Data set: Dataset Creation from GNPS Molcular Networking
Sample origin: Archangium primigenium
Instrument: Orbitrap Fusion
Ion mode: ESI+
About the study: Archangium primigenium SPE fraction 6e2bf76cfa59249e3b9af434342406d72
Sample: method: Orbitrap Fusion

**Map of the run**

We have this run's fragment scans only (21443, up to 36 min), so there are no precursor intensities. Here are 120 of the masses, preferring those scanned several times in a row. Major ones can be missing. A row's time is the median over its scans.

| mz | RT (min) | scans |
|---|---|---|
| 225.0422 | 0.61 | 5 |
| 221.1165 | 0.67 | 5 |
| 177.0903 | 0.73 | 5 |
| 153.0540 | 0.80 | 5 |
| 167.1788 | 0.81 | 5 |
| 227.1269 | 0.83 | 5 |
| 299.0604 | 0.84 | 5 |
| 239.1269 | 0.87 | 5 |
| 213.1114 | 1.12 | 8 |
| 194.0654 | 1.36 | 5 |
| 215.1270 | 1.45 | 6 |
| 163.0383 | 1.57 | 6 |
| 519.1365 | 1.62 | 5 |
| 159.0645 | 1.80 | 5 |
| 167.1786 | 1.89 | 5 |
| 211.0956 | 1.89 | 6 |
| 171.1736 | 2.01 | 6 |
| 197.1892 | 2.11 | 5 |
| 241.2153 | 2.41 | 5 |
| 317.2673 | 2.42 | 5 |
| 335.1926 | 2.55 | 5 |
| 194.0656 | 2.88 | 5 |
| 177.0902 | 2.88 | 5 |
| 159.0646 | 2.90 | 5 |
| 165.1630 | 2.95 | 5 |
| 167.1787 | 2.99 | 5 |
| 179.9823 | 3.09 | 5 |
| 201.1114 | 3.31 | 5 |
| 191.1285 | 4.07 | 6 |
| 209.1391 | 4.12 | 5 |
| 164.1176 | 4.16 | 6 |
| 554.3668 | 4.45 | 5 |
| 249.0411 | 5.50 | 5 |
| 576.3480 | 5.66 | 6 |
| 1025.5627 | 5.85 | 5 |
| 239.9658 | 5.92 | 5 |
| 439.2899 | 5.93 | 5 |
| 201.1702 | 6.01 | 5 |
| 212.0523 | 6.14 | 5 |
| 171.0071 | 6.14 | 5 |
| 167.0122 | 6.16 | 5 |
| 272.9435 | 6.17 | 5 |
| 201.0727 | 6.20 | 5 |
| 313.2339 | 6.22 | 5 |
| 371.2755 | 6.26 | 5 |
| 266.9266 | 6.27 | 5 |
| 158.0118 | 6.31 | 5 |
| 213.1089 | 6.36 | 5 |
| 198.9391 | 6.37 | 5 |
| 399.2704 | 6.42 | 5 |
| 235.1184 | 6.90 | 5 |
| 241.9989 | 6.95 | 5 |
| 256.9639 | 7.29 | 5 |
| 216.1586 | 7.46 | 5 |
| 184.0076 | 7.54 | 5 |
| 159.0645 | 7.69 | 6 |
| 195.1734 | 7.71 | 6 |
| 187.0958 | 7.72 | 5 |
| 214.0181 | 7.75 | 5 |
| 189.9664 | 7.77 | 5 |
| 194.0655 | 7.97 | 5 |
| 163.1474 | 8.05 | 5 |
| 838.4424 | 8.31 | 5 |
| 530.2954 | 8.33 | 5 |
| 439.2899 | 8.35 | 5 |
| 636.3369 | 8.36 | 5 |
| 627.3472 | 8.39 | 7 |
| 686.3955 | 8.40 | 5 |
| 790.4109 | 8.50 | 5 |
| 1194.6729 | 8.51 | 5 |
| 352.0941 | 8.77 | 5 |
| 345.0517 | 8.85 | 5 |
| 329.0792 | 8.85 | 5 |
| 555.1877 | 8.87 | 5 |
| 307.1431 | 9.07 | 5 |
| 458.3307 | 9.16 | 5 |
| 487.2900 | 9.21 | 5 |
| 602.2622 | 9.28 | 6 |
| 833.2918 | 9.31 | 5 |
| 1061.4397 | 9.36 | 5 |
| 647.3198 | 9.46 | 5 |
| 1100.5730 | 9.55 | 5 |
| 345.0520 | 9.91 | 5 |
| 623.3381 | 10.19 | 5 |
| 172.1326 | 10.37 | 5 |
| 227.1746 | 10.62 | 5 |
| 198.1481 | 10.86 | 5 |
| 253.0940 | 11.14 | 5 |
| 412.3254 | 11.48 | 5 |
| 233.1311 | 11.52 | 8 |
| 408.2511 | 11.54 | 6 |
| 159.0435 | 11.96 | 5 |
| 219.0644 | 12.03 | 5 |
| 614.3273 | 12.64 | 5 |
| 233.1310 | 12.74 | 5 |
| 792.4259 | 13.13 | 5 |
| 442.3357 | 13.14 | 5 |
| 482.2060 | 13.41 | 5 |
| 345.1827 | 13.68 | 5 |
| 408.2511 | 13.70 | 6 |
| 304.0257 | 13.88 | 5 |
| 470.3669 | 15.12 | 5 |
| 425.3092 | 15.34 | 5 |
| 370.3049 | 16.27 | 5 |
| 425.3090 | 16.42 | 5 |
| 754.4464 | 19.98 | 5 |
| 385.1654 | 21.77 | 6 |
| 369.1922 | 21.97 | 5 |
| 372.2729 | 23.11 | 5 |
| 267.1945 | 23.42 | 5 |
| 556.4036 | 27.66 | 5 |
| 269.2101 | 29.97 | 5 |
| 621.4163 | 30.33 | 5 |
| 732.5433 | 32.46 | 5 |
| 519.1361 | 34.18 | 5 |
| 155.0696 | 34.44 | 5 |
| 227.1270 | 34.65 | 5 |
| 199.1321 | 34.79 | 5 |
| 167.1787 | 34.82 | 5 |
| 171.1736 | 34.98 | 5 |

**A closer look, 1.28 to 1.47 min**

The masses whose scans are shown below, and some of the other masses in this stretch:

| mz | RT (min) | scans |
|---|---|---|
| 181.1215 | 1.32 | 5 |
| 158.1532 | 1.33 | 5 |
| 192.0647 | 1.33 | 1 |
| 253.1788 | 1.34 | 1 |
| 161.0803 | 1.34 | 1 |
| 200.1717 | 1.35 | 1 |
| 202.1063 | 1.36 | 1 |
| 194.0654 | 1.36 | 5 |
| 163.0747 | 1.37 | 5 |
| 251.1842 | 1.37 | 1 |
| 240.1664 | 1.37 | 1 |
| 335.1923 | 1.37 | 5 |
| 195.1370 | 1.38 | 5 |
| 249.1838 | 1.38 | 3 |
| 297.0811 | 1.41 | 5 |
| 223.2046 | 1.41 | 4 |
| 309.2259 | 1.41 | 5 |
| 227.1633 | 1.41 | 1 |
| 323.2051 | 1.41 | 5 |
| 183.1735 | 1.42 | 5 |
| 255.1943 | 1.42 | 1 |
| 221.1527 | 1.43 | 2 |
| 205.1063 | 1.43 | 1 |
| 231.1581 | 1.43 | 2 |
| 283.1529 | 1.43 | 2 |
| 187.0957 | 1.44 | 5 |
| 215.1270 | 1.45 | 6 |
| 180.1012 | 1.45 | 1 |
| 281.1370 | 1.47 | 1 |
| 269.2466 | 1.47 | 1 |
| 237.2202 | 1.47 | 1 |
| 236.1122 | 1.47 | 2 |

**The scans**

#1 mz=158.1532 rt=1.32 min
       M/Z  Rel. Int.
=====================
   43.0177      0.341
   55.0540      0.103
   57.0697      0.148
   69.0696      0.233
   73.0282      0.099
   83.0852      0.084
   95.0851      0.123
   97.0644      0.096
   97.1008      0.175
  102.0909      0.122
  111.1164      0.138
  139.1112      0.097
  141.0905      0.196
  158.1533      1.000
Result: C9H20NO+; most likely C9H19NO as [M+H]+. No structure assigned. Confidence 0.98.
Peak formulas, by exact mass: 158.1533 C9H20NO+ (precursor); 111.1164 C8H15+ (loss of CH5NO); 102.0909 C5H12NO+ (loss of C4H8); 97.1008 C7H13+ (loss of C2H7NO); 95.0851 C7H11+; 83.0852 C6H11+ (loss of C3H9NO); 69.0696 C5H9+ (loss of C4H11NO); 57.0697 C4H9+ (loss of C5H11NO); 55.0540 C4H7+ (loss of C5H13NO); 43.0177 C2H3O+ (loss of C7H17N)

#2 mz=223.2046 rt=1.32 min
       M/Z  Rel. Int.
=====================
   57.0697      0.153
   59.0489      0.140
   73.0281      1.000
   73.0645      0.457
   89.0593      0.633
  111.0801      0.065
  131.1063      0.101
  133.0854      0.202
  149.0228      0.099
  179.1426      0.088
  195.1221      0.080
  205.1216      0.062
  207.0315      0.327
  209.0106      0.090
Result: C15H27O+; most likely C15H26O as [M+H]+. No structure assigned. Some main peaks are unassigned, so the spectrum may be mixed.

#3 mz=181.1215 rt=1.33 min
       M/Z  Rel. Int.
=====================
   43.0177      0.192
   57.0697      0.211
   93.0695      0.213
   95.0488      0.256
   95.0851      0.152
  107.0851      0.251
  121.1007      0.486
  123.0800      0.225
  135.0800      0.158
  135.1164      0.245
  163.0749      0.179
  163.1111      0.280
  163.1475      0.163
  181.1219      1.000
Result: Ion formula C11H17O2+; adduct and structure open. Confidence 1.00.
Peak formulas, by exact mass: 181.1219 C11H17O2+ (precursor); 163.1111 C11H15O+ (loss of H2O); 135.1164 C10H15+ (loss of CH2O2); 135.0800 C9H11O+ (loss of C2H6O); 123.0800 C8H11O+ (loss of C3H6O); 121.1007 C9H13+ (loss of C2H4O2); 107.0851 C8H11+ (loss of C3H6O2); 95.0851 C7H11+ (loss of C4H6O2); 95.0488 C6H7O+ (loss of C5H10O); 93.0695 C7H9+ (loss of C4H8O2); 57.0697 C4H9+ (loss of C7H8O2); 43.0177 C2H3O+ (loss of C9H14O)

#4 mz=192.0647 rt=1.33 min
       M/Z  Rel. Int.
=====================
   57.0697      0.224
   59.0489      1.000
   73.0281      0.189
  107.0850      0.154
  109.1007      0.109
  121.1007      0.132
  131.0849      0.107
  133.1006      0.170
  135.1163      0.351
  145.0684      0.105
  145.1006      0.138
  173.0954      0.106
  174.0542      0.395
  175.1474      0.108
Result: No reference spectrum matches. No confident formula. Precursor loses H2O to 174.0542. Low-mass fragments fit 73.0281 C3H5O2+, 59.0489 C3H7O+, 57.0697 C4H9+.

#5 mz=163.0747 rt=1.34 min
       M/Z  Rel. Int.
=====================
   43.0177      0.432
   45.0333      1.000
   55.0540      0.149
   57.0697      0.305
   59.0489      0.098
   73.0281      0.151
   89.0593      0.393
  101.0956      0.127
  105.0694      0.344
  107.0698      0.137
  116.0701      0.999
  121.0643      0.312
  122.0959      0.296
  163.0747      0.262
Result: C10H11O2+; most likely C10H10O2 as [M+H]+. No structure assigned. Confidence 0.87.
Peak formulas, by exact mass: 163.0747 C10H11O2+ (precursor); 121.0643 C8H9O+ (loss of C2H2O); 105.0694 C8H9+ (loss of C2H2O2); 73.0281 C3H5O2+ (loss of C7H6); 59.0489 C3H7O+ (loss of C7H4O); 55.0540 C4H7+ (loss of C6H4O2); 45.0333 C2H5O+ (loss of C8H6O); 43.0177 C2H3O+ (loss of C8H8O)

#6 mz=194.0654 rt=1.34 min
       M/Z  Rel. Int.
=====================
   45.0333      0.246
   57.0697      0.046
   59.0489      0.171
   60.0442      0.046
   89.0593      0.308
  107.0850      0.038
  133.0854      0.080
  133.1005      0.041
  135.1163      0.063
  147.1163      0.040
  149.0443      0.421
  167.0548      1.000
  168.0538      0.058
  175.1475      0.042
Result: Reads as magnesium adduct ion (MgC8H12NO3+). Confidence 0.85.

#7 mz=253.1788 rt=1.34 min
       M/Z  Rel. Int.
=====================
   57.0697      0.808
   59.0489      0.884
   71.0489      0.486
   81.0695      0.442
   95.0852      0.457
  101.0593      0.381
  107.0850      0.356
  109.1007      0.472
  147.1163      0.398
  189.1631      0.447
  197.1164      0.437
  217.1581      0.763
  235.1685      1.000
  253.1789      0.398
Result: C15H25O3+; most likely C15H24O3 as [M+H]+. No structure assigned. Confidence 0.97.
Peak formulas, by exact mass: 253.1789 C15H25O3+ (precursor); 235.1685 C15H23O2+ (loss of H2O); 217.1581 C15H21O+ (loss of 2 H2O); 197.1164 C11H17O3+ (loss of C4H8); 189.1631 C14H21+ (loss of CH2O2 + H2O); 147.1163 C11H15+ (loss of C4H10O3); 109.1007 C8H13+ (loss of C7H12O3); 107.0850 C8H11+ (loss of C7H14O3); 101.0593 C5H9O2+ (loss of C10H16O); 95.0852 C7H11+ (loss of C8H14O3); 81.0695 C6H9+ (loss of C9H16O3); 71.0489 C4H7O+ (loss of C11H18O2); 59.0489 C3H7O+ (loss of C12H18O2); 57.0697 C4H9+ (loss of C11H16O3)

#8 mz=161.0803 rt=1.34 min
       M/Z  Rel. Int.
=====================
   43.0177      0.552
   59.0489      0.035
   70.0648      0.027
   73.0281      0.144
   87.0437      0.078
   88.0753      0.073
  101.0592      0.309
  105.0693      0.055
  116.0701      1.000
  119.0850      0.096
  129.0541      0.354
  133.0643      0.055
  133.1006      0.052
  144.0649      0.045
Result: C7H13O4+; most likely C7H12O4 as [M+H]+. No structure assigned. Confidence 0.97.
Peak formulas, by exact mass: 129.0541 C6H9O3+ (loss of CH4O); 101.0592 C5H9O2+ (loss of C2H4O2); 87.0437 C4H7O2+ (loss of C3H6O2); 73.0281 C3H5O2+ (loss of C4H8O2); 43.0177 C2H3O+ (loss of C5H10O3)

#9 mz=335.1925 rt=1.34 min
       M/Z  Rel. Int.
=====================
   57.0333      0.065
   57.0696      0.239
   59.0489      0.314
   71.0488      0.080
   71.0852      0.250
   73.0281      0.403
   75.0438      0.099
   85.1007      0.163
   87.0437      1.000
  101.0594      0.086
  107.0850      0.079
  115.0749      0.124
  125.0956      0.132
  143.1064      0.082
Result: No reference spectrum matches. No confident formula. Low-mass fragments fit 143.1064 C8H15O2+, 125.0956 C8H13O+, 115.0749 C6H11O2+, 107.0850 C8H11+, 101.0594 C5H9O2+, 87.0437 C4H7O2+, 85.1007 C6H13+, 75.0438 C3H7O2+, 73.0281 C3H5O2+, 71.0852 C5H11+, 71.0488 C4H7O+, 59.0489 C3H7O+, 57.0696 C4H9+, 57.0333 C3H5O+.

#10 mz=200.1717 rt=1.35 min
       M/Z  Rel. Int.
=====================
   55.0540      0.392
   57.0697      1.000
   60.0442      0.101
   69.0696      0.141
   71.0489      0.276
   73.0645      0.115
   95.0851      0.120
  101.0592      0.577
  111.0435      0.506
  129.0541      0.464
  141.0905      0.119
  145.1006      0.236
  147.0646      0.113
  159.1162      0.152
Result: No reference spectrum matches. No confident formula.

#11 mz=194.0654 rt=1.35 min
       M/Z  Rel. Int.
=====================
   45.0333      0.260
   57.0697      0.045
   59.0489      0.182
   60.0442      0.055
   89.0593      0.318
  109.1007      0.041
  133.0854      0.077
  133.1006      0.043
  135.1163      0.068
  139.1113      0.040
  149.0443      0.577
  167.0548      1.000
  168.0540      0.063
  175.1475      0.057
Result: Reads as magnesium adduct ion (MgC8H12NO3+). Confidence 0.85.

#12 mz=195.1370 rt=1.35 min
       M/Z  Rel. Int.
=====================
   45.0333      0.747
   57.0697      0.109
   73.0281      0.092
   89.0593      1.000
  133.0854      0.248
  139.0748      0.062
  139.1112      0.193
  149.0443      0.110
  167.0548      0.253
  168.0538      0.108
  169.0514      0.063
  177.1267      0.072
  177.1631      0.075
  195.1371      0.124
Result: C12H19O2+; most likely C12H18O2 as [M+H]+. No structure assigned. Confidence 0.93.
Peak formulas, by exact mass: 195.1371 C12H19O2+ (precursor); 177.1267 C12H17O+ (loss of H2O); 139.1112 C9H15O+ (loss of C3H4O); 139.0748 C8H11O2+ (loss of C4H8); 73.0281 C3H5O2+ (loss of C9H14); 57.0697 C4H9+ (loss of C8H10O2); 45.0333 C2H5O+ (loss of C10H14O)

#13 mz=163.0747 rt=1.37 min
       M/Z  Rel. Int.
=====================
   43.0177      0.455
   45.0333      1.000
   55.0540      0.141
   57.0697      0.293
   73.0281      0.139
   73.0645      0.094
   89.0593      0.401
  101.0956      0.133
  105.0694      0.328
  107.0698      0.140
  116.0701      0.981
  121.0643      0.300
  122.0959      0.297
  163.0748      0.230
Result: C10H11O2+; most likely C10H10O2 as [M+H]+. No structure assigned. Confidence 0.87.
Peak formulas, by exact mass: 163.0748 C10H11O2+ (precursor); 121.0643 C8H9O+ (loss of C2H2O); 105.0694 C8H9+ (loss of C2H2O2); 73.0281 C3H5O2+ (loss of C7H6); 55.0540 C4H7+ (loss of C6H4O2); 45.0333 C2H5O+ (loss of C8H6O); 43.0177 C2H3O+ (loss of C8H8O)

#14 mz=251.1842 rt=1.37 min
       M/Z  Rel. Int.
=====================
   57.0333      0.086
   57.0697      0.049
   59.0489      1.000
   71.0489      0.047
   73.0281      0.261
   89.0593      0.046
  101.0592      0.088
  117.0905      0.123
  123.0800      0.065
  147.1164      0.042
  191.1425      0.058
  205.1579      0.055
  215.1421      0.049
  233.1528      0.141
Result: C12H27O5+; most likely C12H26O5 as [M+H]+. No structure assigned. Confidence 0.99.
Peak formulas, by exact mass: 147.1164 C11H15+; 123.0800 C8H11O+; 117.0905 C6H13O2+ (loss of C6H14O3); 101.0592 C5H9O2+; 89.0593 C4H9O2+ (loss of C8H18O3); 73.0281 C3H5O2+; 71.0489 C4H7O+; 59.0489 C3H7O+ (loss of C9H20O4); 57.0697 C4H9+ (loss of C8H18O5); 57.0333 C3H5O+
Candidates for C12H26O5 [M+H]+, with the chance of each: 48% Tetrapropylene glycol, CC(O)COC(C)COC(C)COC(C)CO; 6% CC(O)COC(C)COCC(C)OCC(C)O; 5% CCC(O)OC(C)COCC(C)OC(O)CC; 3% 3-[3-[3-(3-hydroxypropoxy)propoxy]propoxy]propan-1-ol, OCCCOCCCOCCCOCCCO; 38% other

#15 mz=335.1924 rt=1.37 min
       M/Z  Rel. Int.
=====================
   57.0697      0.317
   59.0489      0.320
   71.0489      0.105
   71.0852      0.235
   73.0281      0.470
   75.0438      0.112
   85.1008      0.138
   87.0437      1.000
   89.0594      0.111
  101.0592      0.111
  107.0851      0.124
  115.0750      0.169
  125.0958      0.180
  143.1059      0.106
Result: Ion formula probably C13H27N4O6+. The call may need more than this one scan. Confidence 0.51.
Peak formulas, by exact mass: 143.1059 C8H15O2+ (loss of C5H12N4O4); 125.0958 C8H13O+; 115.0750 C6H11O2+; 107.0851 C8H11+; 101.0592 C5H9O2+; 89.0594 C4H9O2+; 87.0437 C4H7O2+; 85.1008 C6H13+; 75.0438 C3H7O2+; 73.0281 C3H5O2+; 71.0852 C5H11+; 71.0489 C4H7O+; 59.0489 C3H7O+; 57.0697 C4H9+

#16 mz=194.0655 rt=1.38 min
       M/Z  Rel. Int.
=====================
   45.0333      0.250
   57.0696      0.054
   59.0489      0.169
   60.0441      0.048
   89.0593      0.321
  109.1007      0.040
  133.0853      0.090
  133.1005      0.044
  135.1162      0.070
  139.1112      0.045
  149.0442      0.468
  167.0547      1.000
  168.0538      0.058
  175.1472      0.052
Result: Reads as magnesium adduct ion (MgC8H12NO3+). Confidence 0.85.

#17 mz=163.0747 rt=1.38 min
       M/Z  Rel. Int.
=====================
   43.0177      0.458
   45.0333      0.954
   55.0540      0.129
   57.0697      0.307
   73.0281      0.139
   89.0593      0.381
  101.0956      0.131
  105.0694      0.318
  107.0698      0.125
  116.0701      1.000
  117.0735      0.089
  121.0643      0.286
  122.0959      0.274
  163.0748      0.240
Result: C10H11O2+; most likely C10H10O2 as [M+H]+. No structure assigned. Confidence 0.87.
Peak formulas, by exact mass: 163.0748 C10H11O2+ (precursor); 121.0643 C8H9O+ (loss of C2H2O); 105.0694 C8H9+ (loss of C2H2O2); 73.0281 C3H5O2+ (loss of C7H6); 55.0540 C4H7+ (loss of C6H4O2); 45.0333 C2H5O+ (loss of C8H6O); 43.0177 C2H3O+ (loss of C8H8O)

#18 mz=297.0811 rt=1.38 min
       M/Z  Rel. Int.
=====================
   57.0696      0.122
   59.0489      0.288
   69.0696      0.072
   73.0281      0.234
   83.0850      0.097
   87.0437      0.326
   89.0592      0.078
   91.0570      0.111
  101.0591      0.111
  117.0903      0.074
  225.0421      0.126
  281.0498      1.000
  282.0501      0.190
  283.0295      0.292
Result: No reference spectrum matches. No confident formula. Low-mass fragments fit 101.0591 C5H9O2+, 89.0592 C4H9O2+, 87.0437 C4H7O2+, 83.0850 C6H11+, 73.0281 C3H5O2+, 69.0696 C5H9+, 59.0489 C3H7O+, 57.0696 C4H9+.

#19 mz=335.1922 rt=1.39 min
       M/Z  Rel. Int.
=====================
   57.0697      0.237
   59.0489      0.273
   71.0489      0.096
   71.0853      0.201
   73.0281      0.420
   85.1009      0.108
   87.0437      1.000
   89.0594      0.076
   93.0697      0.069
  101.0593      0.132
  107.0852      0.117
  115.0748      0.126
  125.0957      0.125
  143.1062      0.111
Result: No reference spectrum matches. No confident formula. Low-mass fragments fit 143.1062 C8H15O2+, 125.0957 C8H13O+, 115.0748 C6H11O2+, 107.0852 C8H11+, 101.0593 C5H9O2+, 93.0697 C7H9+, 89.0594 C4H9O2+, 87.0437 C4H7O2+, 85.1009 C6H13+, 73.0281 C3H5O2+, 71.0853 C5H11+, 71.0489 C4H7O+, 59.0489 C3H7O+, 57.0697 C4H9+.

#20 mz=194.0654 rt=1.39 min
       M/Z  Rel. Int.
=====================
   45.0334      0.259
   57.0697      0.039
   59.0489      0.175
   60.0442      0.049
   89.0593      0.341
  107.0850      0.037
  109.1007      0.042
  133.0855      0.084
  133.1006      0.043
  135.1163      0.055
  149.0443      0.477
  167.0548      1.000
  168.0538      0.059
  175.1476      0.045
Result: Reads as magnesium adduct ion (MgC8H12NO3+). Confidence 0.85.

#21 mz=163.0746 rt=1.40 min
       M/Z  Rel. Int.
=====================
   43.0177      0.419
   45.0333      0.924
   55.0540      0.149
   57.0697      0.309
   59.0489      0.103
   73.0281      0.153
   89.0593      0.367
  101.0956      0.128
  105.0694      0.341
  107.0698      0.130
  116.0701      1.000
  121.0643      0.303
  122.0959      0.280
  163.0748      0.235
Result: C10H11O2+; most likely C10H10O2 as [M+H]+. No structure assigned. Confidence 0.87.
Peak formulas, by exact mass: 163.0748 C10H11O2+ (precursor); 121.0643 C8H9O+ (loss of C2H2O); 105.0694 C8H9+ (loss of C2H2O2); 73.0281 C3H5O2+ (loss of C7H6); 59.0489 C3H7O+ (loss of C7H4O); 55.0540 C4H7+ (loss of C6H4O2); 45.0333 C2H5O+ (loss of C8H6O); 43.0177 C2H3O+ (loss of C8H8O)

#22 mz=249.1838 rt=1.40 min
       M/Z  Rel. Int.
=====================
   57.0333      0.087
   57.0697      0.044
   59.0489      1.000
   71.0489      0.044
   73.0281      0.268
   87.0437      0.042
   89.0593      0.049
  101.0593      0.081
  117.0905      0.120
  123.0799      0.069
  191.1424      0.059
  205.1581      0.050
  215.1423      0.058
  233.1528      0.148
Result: Ion formula C16H25O2+; adduct and structure open. Confidence 0.97.
Peak formulas, by exact mass: 233.1528 C15H21O2+ (loss of CH4); 215.1423 C15H19O+; 205.1581 C14H21O+ (loss of C2H4O); 191.1424 C13H19O+ (loss of C3H6O); 123.0799 C8H11O+ (loss of C8H14O); 117.0905 C6H13O2+ (loss of C10H12); 101.0593 C5H9O2+ (loss of C11H16); 87.0437 C4H7O2+ (loss of C12H18); 73.0281 C3H5O2+ (loss of C13H20); 71.0489 C4H7O+ (loss of C12H18O); 59.0489 C3H7O+ (loss of C13H18O); 57.0697 C4H9+ (loss of C12H16O2); 57.0333 C3H5O+ (loss of C13H20O)

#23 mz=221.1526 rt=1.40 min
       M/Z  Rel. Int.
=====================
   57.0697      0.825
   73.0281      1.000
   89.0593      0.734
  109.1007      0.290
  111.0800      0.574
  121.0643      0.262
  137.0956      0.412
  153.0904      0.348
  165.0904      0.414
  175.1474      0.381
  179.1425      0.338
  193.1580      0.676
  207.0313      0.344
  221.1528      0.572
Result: Ion formula C14H21O2+; adduct and structure open. Confidence 0.99.
Peak formulas, by exact mass: 221.1528 C14H21O2+ (precursor); 193.1580 C13H21O+ (loss of CO); 179.1425 C12H19O+ (loss of C2H2O); 175.1474 C13H19+ (loss of CH2O2); 165.0904 C10H13O2+ (loss of C4H8); 153.0904 C9H13O2+ (loss of C5H8); 137.0956 C9H13O+ (loss of C5H8O); 121.0643 C8H9O+ (loss of C6H12O); 111.0800 C7H11O+ (loss of C7H10O); 109.1007 C8H13+ (loss of C6H8O2); 73.0281 C3H5O2+ (loss of C11H16); 57.0697 C4H9+ (loss of C10H12O2)

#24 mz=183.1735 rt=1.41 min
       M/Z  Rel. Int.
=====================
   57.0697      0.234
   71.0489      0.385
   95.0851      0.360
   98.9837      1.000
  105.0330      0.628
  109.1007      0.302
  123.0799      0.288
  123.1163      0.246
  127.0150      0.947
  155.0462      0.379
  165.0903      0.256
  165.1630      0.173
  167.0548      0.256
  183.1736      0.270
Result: C12H23O+; most likely C12H22O as [M+H]+. No structure assigned. Some main peaks are unassigned, so the spectrum may be mixed.

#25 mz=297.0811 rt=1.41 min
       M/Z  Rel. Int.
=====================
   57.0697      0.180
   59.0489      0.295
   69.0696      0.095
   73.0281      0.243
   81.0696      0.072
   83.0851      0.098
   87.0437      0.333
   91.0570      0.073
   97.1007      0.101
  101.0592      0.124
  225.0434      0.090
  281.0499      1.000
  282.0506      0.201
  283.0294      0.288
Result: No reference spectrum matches. No confident formula. Low-mass fragments fit 101.0592 C5H9O2+, 87.0437 C4H7O2+, 83.0851 C6H11+, 81.0696 C6H9+, 73.0281 C3H5O2+, 69.0696 C5H9+, 59.0489 C3H7O+, 57.0697 C4H9+.

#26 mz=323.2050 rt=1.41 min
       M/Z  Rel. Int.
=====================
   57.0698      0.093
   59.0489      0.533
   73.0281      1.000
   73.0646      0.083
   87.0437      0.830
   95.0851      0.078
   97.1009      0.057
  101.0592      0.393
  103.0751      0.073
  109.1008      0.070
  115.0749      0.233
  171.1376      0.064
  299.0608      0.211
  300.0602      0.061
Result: C15H31O7+; most likely C15H30O7 as [M+H]+. No structure assigned. Confidence 0.93.
Peak formulas, by exact mass: 171.1376 C10H19O2+ (loss of C5H12O5); 115.0749 C6H11O2+; 109.1008 C8H13+; 103.0751 C5H11O2+; 101.0592 C5H9O2+; 97.1009 C7H13+; 95.0851 C7H11+; 87.0437 C4H7O2+; 73.0646 C4H9O+; 73.0281 C3H5O2+; 59.0489 C3H7O+; 57.0698 C4H9+

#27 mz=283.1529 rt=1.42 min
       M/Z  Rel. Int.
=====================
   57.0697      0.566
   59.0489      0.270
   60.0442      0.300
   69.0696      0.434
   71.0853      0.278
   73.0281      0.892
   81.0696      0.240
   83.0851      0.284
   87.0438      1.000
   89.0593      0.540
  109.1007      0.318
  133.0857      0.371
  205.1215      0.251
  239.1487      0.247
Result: C15H23O5+; most likely C15H22O5 as [M+H]+. No structure assigned. Confidence 0.99.
Peak formulas, by exact mass: 205.1215 C13H17O2+ (loss of C2H6O3); 133.0857 C6H13O3+ (loss of C9H10O2); 109.1007 C8H13+ (loss of C7H10O5); 89.0593 C4H9O2+ (loss of C11H14O3); 87.0438 C4H7O2+ (loss of C11H16O3); 83.0851 C6H11+; 81.0696 C6H9+; 73.0281 C3H5O2+; 71.0853 C5H11+; 69.0696 C5H9+; 59.0489 C3H7O+; 57.0697 C4H9+

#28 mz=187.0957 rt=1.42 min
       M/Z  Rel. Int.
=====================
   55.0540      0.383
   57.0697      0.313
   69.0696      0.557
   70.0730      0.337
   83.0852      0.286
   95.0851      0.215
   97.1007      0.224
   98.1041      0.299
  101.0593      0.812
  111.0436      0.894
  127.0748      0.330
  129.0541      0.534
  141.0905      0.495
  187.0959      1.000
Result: Ion formula C9H15O4+; adduct and structure open. Confidence 1.00.
Peak formulas, by exact mass: 187.0959 C9H15O4+ (precursor); 141.0905 C8H13O2+ (loss of CH2O2); 129.0541 C6H9O3+ (loss of C3H6O); 127.0748 C7H11O2+ (loss of C2H4O2); 111.0436 C6H7O2+ (loss of C3H8O2); 101.0593 C5H9O2+ (loss of C4H6O2); 97.1007 C7H13+ (loss of C2H2O4); 95.0851 C7H11+ (loss of C2H4O4); 83.0852 C6H11+ (loss of C3H4O4); 69.0696 C5H9+ (loss of C4H6O4); 57.0697 C4H9+ (loss of C5H6O4); 55.0540 C4H7+ (loss of C5H8O4)

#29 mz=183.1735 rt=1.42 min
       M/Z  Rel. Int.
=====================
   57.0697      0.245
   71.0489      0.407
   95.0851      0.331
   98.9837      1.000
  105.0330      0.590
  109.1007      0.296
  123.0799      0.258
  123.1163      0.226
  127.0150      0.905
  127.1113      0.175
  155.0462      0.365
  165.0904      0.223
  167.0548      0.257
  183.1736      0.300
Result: C12H23O+; most likely C12H22O as [M+H]+. No structure assigned. Some main peaks are unassigned, so the spectrum may be mixed.

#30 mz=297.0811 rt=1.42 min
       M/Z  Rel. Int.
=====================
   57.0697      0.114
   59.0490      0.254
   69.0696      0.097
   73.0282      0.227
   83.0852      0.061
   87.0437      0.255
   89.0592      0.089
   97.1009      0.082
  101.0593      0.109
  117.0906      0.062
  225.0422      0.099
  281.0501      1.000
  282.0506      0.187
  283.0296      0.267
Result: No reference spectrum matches. No confident formula. Low-mass fragments fit 101.0593 C5H9O2+, 89.0592 C4H9O2+, 87.0437 C4H7O2+, 83.0852 C6H11+, 73.0282 C3H5O2+, 69.0696 C5H9+, 59.0490 C3H7O+, 57.0697 C4H9+.

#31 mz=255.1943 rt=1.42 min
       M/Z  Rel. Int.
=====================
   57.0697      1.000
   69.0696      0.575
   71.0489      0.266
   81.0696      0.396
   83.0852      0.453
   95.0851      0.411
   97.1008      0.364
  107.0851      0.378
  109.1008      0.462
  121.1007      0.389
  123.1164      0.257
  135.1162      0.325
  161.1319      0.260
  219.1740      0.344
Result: Ion formula C15H27O3+; adduct and structure open. Confidence 1.00.
Peak formulas, by exact mass: 219.1740 C15H23O+ (loss of 2 H2O); 161.1319 C12H17+; 135.1162 C10H15+ (loss of C5H12O3); 123.1164 C9H15+ (loss of C6H12O3); 121.1007 C9H13+ (loss of C6H14O3); 109.1008 C8H13+ (loss of C7H14O3); 107.0851 C8H11+ (loss of C7H16O3); 97.1008 C7H13+ (loss of C8H14O3); 95.0851 C7H11+ (loss of C8H16O3); 83.0852 C6H11+ (loss of C9H16O3); 81.0696 C6H9+ (loss of C9H18O3); 71.0489 C4H7O+ (loss of C11H20O2); 69.0696 C5H9+ (loss of C10H18O3); 57.0697 C4H9+ (loss of C11H18O3)

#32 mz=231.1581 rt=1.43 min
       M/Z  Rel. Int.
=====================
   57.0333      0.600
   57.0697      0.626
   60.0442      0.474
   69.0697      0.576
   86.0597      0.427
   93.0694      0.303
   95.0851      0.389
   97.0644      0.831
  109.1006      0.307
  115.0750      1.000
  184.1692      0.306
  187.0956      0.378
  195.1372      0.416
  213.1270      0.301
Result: C12H23O4+; most likely C12H22O4 as [M+H]+. No structure assigned. Confidence 0.93.
Peak formulas, by exact mass: 195.1372 C12H19O2+ (loss of 2 H2O); 187.0956 C9H15O4+ (loss of C3H8); 115.0750 C6H11O2+ (loss of C6H12O2); 109.1006 C8H13+ (loss of C4H10O4); 97.0644 C6H9O+ (loss of C6H14O3); 95.0851 C7H11+ (loss of C5H12O4); 93.0694 C7H9+; 69.0697 C5H9+ (loss of C7H14O4); 57.0697 C4H9+ (loss of C8H14O4); 57.0333 C3H5O+ (loss of C9H18O3)

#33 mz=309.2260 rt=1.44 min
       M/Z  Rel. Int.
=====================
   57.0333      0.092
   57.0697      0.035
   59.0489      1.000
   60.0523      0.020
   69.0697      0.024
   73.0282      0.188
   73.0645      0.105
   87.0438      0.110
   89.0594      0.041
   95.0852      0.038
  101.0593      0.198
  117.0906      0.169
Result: C15H33O6+; most likely C15H32O6 as [M+H]+. No structure assigned. Confidence 0.99. Likely class: Organooxygen compounds.
Peak formulas, by exact mass: 117.0906 C6H13O2+ (loss of C9H20O4); 101.0593 C5H9O2+; 89.0594 C4H9O2+; 87.0438 C4H7O2+; 73.0645 C4H9O+; 73.0282 C3H5O2+; 59.0489 C3H7O+; 57.0333 C3H5O+

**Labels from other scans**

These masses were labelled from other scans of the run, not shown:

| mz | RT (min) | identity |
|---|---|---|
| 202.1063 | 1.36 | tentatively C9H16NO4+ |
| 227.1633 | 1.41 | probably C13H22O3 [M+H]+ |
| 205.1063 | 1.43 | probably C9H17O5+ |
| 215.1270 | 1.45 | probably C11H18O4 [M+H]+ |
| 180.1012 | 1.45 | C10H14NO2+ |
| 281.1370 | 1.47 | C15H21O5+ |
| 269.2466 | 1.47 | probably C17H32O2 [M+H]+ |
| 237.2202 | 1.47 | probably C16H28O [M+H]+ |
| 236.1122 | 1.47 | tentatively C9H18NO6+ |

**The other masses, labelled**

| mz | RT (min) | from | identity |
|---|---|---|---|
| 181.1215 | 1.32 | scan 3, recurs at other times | C11H17O2+ (perhaps background, or a peak's tail) |
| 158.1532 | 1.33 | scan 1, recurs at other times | probably C9H19NO [M+H]+ (perhaps background, or a peak's tail) |
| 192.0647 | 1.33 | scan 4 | no label |
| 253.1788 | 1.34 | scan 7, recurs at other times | probably C15H24O3 [M+H]+ (perhaps background, or a peak's tail) |
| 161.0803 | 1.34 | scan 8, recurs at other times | probably C7H12O4 [M+H]+ (perhaps background, or a peak's tail) |
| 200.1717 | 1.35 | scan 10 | no label |
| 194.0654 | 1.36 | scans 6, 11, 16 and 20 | probably a magnesium adduct ion |
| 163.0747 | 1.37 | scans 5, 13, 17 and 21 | probably C10H10O2 [M+H]+ |
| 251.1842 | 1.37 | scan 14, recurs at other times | probably C12H26O5 [M+H]+ (perhaps background, or a peak's tail) |
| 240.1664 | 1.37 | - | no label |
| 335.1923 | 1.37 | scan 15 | tentatively C13H27N4O6+ |
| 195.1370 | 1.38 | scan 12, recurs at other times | probably C12H18O2 [M+H]+ (perhaps background, or a peak's tail) |
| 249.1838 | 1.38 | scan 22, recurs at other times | C16H25O2+ (perhaps background, or a peak's tail) |
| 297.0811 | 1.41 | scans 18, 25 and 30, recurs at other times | no label (perhaps background, or a peak's tail) |
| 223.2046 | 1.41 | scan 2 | probably C15H26O [M+H]+ (the spectrum may be mixed) |
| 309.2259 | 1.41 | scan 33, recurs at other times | probably C15H32O6 [M+H]+ (perhaps background, or a peak's tail) |
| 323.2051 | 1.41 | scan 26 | probably C15H30O7 [M+H]+ |
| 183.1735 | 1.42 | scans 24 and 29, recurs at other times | probably C12H22O [M+H]+ (the spectrum may be mixed) (perhaps background, or a peak's tail) |
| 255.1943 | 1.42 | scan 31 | C15H27O3+ |
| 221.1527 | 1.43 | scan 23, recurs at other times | C14H21O2+ (perhaps background, or a peak's tail) |
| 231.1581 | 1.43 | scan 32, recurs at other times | probably C12H22O4 [M+H]+ (perhaps background, or a peak's tail) |
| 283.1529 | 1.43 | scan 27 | probably C15H22O5 [M+H]+ |
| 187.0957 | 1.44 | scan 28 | C9H15O4+ |